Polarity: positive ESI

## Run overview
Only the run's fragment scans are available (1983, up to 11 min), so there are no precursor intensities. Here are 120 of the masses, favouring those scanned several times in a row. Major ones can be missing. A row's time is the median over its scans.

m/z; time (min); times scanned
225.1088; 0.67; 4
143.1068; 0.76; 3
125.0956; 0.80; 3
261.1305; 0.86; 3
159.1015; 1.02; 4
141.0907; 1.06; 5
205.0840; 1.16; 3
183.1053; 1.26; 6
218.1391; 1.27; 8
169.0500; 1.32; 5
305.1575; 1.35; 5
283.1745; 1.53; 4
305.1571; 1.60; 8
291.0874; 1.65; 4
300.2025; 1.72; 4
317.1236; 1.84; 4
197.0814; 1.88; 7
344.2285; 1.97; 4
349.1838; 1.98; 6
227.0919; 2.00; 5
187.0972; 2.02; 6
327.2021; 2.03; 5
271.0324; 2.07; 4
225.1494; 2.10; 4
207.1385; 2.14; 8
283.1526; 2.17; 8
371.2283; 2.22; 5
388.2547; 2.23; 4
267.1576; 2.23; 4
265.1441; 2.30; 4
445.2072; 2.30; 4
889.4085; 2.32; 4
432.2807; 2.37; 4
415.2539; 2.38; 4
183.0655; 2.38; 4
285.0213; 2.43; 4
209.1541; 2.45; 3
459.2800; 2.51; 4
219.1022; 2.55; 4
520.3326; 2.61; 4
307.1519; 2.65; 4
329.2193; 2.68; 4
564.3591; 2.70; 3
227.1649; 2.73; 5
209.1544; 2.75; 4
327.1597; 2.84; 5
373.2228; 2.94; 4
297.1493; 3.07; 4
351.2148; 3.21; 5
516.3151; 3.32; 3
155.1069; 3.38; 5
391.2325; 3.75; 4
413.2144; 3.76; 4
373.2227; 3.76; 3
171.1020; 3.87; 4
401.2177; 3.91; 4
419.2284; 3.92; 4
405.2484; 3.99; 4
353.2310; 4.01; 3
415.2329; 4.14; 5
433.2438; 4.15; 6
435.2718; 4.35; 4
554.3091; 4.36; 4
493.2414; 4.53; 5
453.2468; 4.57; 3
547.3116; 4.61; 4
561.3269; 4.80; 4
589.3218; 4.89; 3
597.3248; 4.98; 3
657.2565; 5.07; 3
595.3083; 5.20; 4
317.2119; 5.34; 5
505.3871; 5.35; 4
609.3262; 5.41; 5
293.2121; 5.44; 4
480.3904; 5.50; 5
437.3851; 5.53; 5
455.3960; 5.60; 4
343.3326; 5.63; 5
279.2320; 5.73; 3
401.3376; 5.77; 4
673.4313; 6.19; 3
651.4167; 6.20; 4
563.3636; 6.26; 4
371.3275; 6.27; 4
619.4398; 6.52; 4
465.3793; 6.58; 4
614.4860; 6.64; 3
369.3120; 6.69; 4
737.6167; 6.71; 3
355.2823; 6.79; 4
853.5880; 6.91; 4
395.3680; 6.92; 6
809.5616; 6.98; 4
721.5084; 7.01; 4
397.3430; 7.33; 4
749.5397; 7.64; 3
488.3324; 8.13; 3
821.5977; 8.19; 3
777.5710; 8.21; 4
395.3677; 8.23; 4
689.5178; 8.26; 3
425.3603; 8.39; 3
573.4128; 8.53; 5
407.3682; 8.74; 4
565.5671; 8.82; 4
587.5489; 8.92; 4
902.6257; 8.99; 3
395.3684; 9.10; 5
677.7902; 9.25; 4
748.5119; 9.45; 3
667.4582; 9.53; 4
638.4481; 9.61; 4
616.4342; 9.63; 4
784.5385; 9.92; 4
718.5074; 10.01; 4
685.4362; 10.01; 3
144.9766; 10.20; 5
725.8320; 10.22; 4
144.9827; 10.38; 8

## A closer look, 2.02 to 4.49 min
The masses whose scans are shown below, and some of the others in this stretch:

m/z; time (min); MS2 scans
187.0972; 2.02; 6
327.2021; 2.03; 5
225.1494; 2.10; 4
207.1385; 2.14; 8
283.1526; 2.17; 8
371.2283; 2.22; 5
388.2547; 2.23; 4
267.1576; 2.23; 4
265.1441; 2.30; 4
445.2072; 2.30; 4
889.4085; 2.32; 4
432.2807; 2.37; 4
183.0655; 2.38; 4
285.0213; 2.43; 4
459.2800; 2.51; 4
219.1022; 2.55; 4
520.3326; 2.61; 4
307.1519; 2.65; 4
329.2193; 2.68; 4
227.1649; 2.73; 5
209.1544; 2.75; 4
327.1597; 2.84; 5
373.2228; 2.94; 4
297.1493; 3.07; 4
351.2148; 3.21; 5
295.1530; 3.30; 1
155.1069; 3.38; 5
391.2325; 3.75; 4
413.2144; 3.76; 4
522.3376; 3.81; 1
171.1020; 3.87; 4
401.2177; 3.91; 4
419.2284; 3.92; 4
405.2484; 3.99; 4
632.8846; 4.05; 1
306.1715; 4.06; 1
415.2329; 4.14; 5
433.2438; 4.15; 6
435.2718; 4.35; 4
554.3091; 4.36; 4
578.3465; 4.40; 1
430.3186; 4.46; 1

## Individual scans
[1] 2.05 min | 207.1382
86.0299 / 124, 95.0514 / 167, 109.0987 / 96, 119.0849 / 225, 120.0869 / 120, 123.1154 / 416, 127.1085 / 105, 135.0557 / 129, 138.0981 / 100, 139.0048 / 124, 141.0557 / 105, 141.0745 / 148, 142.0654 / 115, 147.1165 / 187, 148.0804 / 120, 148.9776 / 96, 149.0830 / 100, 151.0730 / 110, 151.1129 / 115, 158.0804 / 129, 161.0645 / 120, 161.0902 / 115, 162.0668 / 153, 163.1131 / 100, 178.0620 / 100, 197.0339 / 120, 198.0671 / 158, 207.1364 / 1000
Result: Tentative composition C13H19O2+.

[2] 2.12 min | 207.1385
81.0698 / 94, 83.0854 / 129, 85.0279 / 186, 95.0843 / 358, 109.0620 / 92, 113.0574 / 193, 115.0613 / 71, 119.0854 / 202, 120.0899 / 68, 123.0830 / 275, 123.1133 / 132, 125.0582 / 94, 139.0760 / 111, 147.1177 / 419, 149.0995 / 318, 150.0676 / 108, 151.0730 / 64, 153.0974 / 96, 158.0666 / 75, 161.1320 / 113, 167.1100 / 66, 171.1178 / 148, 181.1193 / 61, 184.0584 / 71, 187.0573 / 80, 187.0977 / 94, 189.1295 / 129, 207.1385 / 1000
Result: Tentative composition C13H19O2+.

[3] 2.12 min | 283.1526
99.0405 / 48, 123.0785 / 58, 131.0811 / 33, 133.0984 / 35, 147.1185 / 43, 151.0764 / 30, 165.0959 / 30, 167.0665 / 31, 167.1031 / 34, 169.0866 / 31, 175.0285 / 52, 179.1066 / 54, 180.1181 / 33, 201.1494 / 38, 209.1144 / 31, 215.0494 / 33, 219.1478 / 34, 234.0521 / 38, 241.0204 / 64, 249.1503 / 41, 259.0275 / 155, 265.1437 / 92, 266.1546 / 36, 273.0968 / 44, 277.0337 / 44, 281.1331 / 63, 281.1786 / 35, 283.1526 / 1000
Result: Tentative composition C15H23O5+. This scan alone may not settle the call.

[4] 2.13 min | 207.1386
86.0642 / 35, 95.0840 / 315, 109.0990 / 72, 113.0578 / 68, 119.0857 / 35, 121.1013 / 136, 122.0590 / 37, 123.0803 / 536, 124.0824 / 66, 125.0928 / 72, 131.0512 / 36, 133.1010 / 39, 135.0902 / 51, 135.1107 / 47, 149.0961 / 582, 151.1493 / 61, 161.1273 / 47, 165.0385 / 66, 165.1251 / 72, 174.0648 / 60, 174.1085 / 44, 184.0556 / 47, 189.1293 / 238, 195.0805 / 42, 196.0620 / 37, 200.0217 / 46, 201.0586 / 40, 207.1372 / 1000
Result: Composition C13H19O2+; not identified further. Confidence 0.93.
Chance of each structure for C13H18O2 [M+H]+: 20% 4-Oxo-b-ionone, CC(=O)C=CC1=C(C)C(=O)CCC1(C)C; 4% 1,5-dimethyl-8-(2-oxopropyl)bicyclo[3.2.1]oct-6-en-2-one, CC(=O)CC1C2(C)C=CC1(C)C(=O)CC2; 3% 3,5,5-trimethyl-4-[(E)-3-oxobut-1-enyl]cyclohex-2-en-1-one, CC(=O)C=CC1C(C)=CC(=O)CC1(C)C; 73% other
Peak formulas, by exact mass: m/z 119.0857 C9H11+ (loss of C4H8O2); m/z 121.1013 C9H13+ (loss of C4H6O2); m/z 123.0803 C8H11O+ (loss of C5H8O); m/z 133.1010 C10H13+ (loss of C3H6O2); m/z 149.0961 C10H13O+ (loss of C3H6O); m/z 207.1372 precursor

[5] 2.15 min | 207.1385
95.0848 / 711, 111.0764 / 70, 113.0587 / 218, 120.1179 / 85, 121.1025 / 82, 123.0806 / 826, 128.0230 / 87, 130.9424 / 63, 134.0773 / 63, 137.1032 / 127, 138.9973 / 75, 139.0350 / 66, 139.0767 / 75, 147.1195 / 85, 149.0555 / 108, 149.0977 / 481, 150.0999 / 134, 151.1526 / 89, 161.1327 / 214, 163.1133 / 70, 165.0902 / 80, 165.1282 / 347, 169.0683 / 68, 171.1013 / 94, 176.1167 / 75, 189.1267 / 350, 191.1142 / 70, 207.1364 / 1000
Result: Composition C13H19O2+; not identified further. Confidence 0.97.
Peak formulas, by exact mass: m/z 95.0848 C7H11+; m/z 113.0587 C6H9O2+ (loss of C7H10); m/z 123.0806 C8H11O+ (loss of C5H8O); m/z 161.1327 C12H17+ (loss of CH2O2); m/z 165.0902 C10H13O2+ (loss of C3H6); m/z 189.1267 C13H17O+ (loss of H2O); m/z 207.1364 precursor

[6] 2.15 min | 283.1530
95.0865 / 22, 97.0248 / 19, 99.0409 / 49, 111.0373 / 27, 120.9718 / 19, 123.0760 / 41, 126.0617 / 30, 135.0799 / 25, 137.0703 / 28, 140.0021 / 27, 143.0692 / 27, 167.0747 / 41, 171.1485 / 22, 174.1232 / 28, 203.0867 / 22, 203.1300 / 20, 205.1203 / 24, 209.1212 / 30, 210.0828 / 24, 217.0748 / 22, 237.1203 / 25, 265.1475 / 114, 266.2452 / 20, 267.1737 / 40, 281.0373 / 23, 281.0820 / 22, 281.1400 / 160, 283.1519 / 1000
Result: Tentative composition C13H24NaO5+. This scan alone may not settle the call.

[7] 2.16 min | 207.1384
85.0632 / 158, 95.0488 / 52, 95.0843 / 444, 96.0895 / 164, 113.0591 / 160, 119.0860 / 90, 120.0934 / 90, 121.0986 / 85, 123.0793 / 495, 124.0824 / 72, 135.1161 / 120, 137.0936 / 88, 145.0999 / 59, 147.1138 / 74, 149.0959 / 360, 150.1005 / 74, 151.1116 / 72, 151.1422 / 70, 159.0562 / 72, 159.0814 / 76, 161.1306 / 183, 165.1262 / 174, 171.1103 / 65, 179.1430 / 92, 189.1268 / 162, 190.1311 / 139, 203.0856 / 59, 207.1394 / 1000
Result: Losses from the precursor: H2O to 189.1268, CO to 179.1430. Fragments with one fitting formula: 151.1116 C10H15O+, 149.0959 C10H13O+, 135.1161 C10H15+, 119.0860 C9H11+, 95.0488 C6H7O+. No confident formula. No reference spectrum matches.

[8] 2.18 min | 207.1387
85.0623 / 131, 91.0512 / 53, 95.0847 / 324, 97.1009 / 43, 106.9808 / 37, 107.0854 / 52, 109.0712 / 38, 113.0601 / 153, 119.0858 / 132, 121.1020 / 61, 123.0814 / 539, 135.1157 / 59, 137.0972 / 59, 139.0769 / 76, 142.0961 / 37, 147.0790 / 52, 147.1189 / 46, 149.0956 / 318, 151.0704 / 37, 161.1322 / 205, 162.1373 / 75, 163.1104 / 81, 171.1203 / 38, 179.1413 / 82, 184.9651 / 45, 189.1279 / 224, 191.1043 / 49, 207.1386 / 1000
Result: Composition C13H19O2+; not identified further. This scan alone may not settle the call. Confidence 0.98.
Chance of each structure for C13H18O2 [M+H]+: 7% 4-Oxo-b-ionone, CC(=O)C=CC1=C(C)C(=O)CCC1(C)C; 4% 3,5,5-trimethyl-4-[(E)-3-oxobut-1-enyl]cyclohex-2-en-1-one, CC(=O)C=CC1C(C)=CC(=O)CC1(C)C; 89% other
Peak formulas, by exact mass: m/z 95.0847 C7H11+; m/z 97.1009 C7H13+; m/z 107.0854 C8H11+; m/z 113.0601 C6H9O2+ (loss of C7H10); m/z 119.0858 C9H11+ (loss of C4H8O2); m/z 135.1157 C10H15+ (loss of C3H4O2); m/z 149.0956 C10H13O+ (loss of C3H6O); m/z 161.1322 C12H17+ (loss of CH2O2); m/z 189.1279 C13H17O+ (loss of H2O); m/z 207.1386 precursor

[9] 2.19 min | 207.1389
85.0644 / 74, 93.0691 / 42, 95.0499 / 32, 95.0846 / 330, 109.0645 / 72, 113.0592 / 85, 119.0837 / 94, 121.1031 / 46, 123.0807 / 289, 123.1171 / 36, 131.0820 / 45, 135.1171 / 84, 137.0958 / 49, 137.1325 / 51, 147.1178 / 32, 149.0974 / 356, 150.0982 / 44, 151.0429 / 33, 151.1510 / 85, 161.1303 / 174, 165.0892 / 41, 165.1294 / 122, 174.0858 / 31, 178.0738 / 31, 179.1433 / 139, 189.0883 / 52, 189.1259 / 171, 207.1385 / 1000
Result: Composition C13H19O2+; not identified further. Confidence 1.00.
Chance of each structure for C13H18O2 [M+H]+: 8% 4-Oxo-b-ionone, CC(=O)C=CC1=C(C)C(=O)CCC1(C)C; 5% 3,5,5-trimethyl-4-[(E)-3-oxobut-1-enyl]cyclohex-2-en-1-one, CC(=O)C=CC1C(C)=CC(=O)CC1(C)C; 87% other
Peak formulas, by exact mass: m/z 85.0644 C5H9O+; m/z 93.0691 C7H9+; m/z 95.0499 C6H7O+; m/z 95.0846 C7H11+; m/z 109.0645 C7H9O+ (loss of C6H10O); m/z 113.0592 C6H9O2+ (loss of C7H10); m/z 123.0807 C8H11O+ (loss of C5H8O); m/z 123.1171 C9H15+ (loss of C4H4O2); m/z 135.1171 C10H15+ (loss of C3H4O2); m/z 137.0958 C9H13O+ (loss of C4H6O); m/z 137.1325 C10H17+ (loss of C3H2O2); m/z 179.1433 C12H19O+ (loss of CO); m/z 207.1385 precursor

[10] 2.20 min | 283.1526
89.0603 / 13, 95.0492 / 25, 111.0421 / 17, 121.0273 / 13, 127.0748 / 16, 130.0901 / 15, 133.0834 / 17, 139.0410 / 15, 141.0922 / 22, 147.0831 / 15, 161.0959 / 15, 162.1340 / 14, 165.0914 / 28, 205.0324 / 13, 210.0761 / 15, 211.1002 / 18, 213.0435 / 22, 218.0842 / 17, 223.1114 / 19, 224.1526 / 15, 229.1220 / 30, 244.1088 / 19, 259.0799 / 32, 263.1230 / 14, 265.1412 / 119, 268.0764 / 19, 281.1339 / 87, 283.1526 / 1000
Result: Tentative composition C15H23O5+. This scan alone may not settle the call.

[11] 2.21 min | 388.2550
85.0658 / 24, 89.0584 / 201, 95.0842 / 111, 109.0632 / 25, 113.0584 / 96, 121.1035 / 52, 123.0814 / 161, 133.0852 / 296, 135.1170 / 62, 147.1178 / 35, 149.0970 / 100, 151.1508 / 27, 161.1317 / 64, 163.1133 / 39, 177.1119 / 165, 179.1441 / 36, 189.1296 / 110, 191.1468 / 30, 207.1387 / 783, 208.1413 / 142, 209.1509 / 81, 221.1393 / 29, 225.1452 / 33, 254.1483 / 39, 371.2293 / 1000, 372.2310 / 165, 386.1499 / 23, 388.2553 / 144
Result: Tentative composition C16H38NO9+. This scan alone may not settle the call.

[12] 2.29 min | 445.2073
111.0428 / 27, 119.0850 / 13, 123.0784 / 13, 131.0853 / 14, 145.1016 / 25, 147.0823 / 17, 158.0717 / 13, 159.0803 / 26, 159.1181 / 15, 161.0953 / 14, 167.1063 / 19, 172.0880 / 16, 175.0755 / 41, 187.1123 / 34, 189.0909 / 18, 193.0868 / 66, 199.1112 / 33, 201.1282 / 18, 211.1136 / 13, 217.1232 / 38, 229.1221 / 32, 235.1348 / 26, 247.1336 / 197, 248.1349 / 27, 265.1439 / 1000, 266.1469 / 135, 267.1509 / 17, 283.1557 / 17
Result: Level 2: C21H32O10 | [M+H]+ | CC(C=CC1(O)C2(C)COC1(C)CC(OC1OC(CO)C(O)C(O)C1O)C2)=CC(=O)O No standard was run, so an isomer is possible.
Peak formulas, by exact mass: m/z 167.1063 C10H15O2+; m/z 187.1123 C13H15O+; m/z 199.1112 C14H15O+; m/z 229.1221 C15H17O2+; m/z 247.1336 C15H19O3+; m/z 265.1439 C15H21O4+

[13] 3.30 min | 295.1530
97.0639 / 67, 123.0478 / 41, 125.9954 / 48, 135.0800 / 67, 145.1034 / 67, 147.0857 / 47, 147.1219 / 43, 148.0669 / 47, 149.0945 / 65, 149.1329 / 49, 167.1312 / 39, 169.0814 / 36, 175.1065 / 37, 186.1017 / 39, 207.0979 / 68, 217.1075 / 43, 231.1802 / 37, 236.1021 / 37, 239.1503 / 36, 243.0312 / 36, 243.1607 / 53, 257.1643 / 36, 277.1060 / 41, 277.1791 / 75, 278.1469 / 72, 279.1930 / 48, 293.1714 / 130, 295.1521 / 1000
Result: Losses from the precursor: C6H10O4 to 149.0945. Fragments with one fitting formula: 149.1329 C11H17+. No confident formula. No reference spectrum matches.

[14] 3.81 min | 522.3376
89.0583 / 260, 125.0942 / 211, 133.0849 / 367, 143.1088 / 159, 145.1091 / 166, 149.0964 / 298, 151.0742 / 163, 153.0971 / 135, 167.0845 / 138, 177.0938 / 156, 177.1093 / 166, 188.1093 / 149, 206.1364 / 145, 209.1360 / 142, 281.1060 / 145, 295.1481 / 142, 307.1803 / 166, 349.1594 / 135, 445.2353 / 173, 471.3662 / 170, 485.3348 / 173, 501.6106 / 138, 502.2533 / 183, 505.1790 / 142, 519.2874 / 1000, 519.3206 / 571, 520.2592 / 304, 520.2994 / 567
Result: Fragments with one fitting formula: 149.0964 C10H13O+. No confident formula. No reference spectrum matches.

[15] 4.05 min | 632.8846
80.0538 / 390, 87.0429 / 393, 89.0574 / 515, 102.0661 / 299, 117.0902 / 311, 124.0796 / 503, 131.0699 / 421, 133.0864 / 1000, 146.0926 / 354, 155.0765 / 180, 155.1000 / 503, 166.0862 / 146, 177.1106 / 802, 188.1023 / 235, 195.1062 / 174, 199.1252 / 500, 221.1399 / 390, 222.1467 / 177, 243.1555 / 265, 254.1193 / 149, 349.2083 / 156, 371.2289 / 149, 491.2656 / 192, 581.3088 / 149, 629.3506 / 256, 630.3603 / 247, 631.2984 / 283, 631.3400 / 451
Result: Fragments with one fitting formula: 133.0864 C6H13O3+, 131.0699 C6H11O3+, 102.0661 C3H8N3O+. Commonly read as 133.0864 (polyethylene glycol unit), though other structures fit. No confident formula. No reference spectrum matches.

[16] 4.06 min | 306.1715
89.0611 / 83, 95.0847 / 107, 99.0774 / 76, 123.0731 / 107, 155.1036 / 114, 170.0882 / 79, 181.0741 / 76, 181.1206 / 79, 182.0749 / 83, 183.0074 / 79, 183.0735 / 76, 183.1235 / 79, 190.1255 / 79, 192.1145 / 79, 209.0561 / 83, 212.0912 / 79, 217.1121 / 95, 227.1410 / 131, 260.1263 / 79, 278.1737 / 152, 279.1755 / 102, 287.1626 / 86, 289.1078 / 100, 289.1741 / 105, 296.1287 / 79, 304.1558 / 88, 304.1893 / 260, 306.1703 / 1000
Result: Fragments with one fitting formula: 95.0847 C7H11+. No confident formula. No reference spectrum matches.

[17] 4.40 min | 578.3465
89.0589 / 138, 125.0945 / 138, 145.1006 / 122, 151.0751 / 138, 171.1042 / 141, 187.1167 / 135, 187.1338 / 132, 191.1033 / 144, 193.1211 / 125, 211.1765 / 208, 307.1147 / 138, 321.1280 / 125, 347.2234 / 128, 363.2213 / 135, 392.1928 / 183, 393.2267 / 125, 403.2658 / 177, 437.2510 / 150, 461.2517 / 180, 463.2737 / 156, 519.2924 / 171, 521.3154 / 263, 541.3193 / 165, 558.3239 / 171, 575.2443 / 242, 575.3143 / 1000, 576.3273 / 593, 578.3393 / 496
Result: Fragments with one fitting formula: 145.1006 C11H13+, 89.0589 C4H9O2+. No confident formula. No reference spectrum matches.

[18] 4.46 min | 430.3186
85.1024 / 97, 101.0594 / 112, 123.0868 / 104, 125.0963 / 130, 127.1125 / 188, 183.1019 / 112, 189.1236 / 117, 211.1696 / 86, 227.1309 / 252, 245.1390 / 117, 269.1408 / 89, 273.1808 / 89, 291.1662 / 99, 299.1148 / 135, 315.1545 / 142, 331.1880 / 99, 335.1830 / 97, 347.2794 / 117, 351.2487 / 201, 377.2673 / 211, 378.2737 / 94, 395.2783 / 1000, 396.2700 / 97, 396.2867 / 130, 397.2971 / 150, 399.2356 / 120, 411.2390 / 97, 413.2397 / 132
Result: Fragments with one fitting formula: 125.0963 C8H13O+, 101.0594 C5H9O2+. No confident formula. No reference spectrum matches.

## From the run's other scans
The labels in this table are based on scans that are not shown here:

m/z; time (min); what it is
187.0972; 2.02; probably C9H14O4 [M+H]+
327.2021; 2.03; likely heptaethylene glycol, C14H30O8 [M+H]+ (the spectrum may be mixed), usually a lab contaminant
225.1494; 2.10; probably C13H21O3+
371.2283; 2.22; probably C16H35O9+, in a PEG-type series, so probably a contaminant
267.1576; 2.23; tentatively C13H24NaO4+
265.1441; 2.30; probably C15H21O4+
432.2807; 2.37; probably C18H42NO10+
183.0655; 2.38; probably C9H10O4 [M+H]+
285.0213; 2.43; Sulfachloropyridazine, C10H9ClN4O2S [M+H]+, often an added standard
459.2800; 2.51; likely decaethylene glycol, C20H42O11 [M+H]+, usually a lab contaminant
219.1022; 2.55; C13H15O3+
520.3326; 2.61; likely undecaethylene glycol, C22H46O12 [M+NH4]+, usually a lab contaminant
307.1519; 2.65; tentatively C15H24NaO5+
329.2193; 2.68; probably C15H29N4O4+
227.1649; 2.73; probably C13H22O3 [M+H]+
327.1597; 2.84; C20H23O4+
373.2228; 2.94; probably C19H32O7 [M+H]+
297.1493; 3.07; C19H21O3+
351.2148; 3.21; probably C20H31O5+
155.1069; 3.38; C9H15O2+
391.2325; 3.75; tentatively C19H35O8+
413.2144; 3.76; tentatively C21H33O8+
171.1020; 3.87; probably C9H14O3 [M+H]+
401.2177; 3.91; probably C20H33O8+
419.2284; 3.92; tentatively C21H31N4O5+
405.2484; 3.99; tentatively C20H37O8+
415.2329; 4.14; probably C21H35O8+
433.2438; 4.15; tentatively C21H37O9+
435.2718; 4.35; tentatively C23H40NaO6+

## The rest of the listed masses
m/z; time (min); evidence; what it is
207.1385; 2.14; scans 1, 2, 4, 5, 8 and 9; tentatively C13H19O2+
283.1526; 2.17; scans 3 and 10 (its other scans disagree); tentatively C15H23O5+
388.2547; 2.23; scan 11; tentatively C16H38NO9+
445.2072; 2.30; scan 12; putatively CC(C=CC1(O)C2(C)COC1(C)CC(OC1OC(CO)C(O)C(O)C1O)C2)=CC(=O)O or an isomer, C21H32O10 [M+H]+
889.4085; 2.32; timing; probably [2M+H]+ of the molecule that gives 445.2072 (C21H32O10)
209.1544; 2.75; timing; probably [M+H-H2O]+ of the molecule that gives 227.1649 (C13H22O3)
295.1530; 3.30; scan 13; unlabelled
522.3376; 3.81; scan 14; unlabelled
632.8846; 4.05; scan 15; unlabelled
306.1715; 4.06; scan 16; unlabelled
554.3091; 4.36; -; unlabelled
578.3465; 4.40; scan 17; unlabelled
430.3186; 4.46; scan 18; unlabelled

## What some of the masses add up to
- At 2.30 min, 2 masses probably come from one molecule, putatively CC(C=CC1(O)C2(C)COC1(C)CC(OC1OC(CO)C(O)C(O)C1O)C2)=CC(=O)O or an isomer (C21H32O10): 445.2072 [M+H]+ and 889.4085 [2M+H]+.
- At 2.73 min, 2 masses probably come from one molecule, C13H22O3: 227.1649 [M+H]+ and 209.1544 [M+H-H2O]+.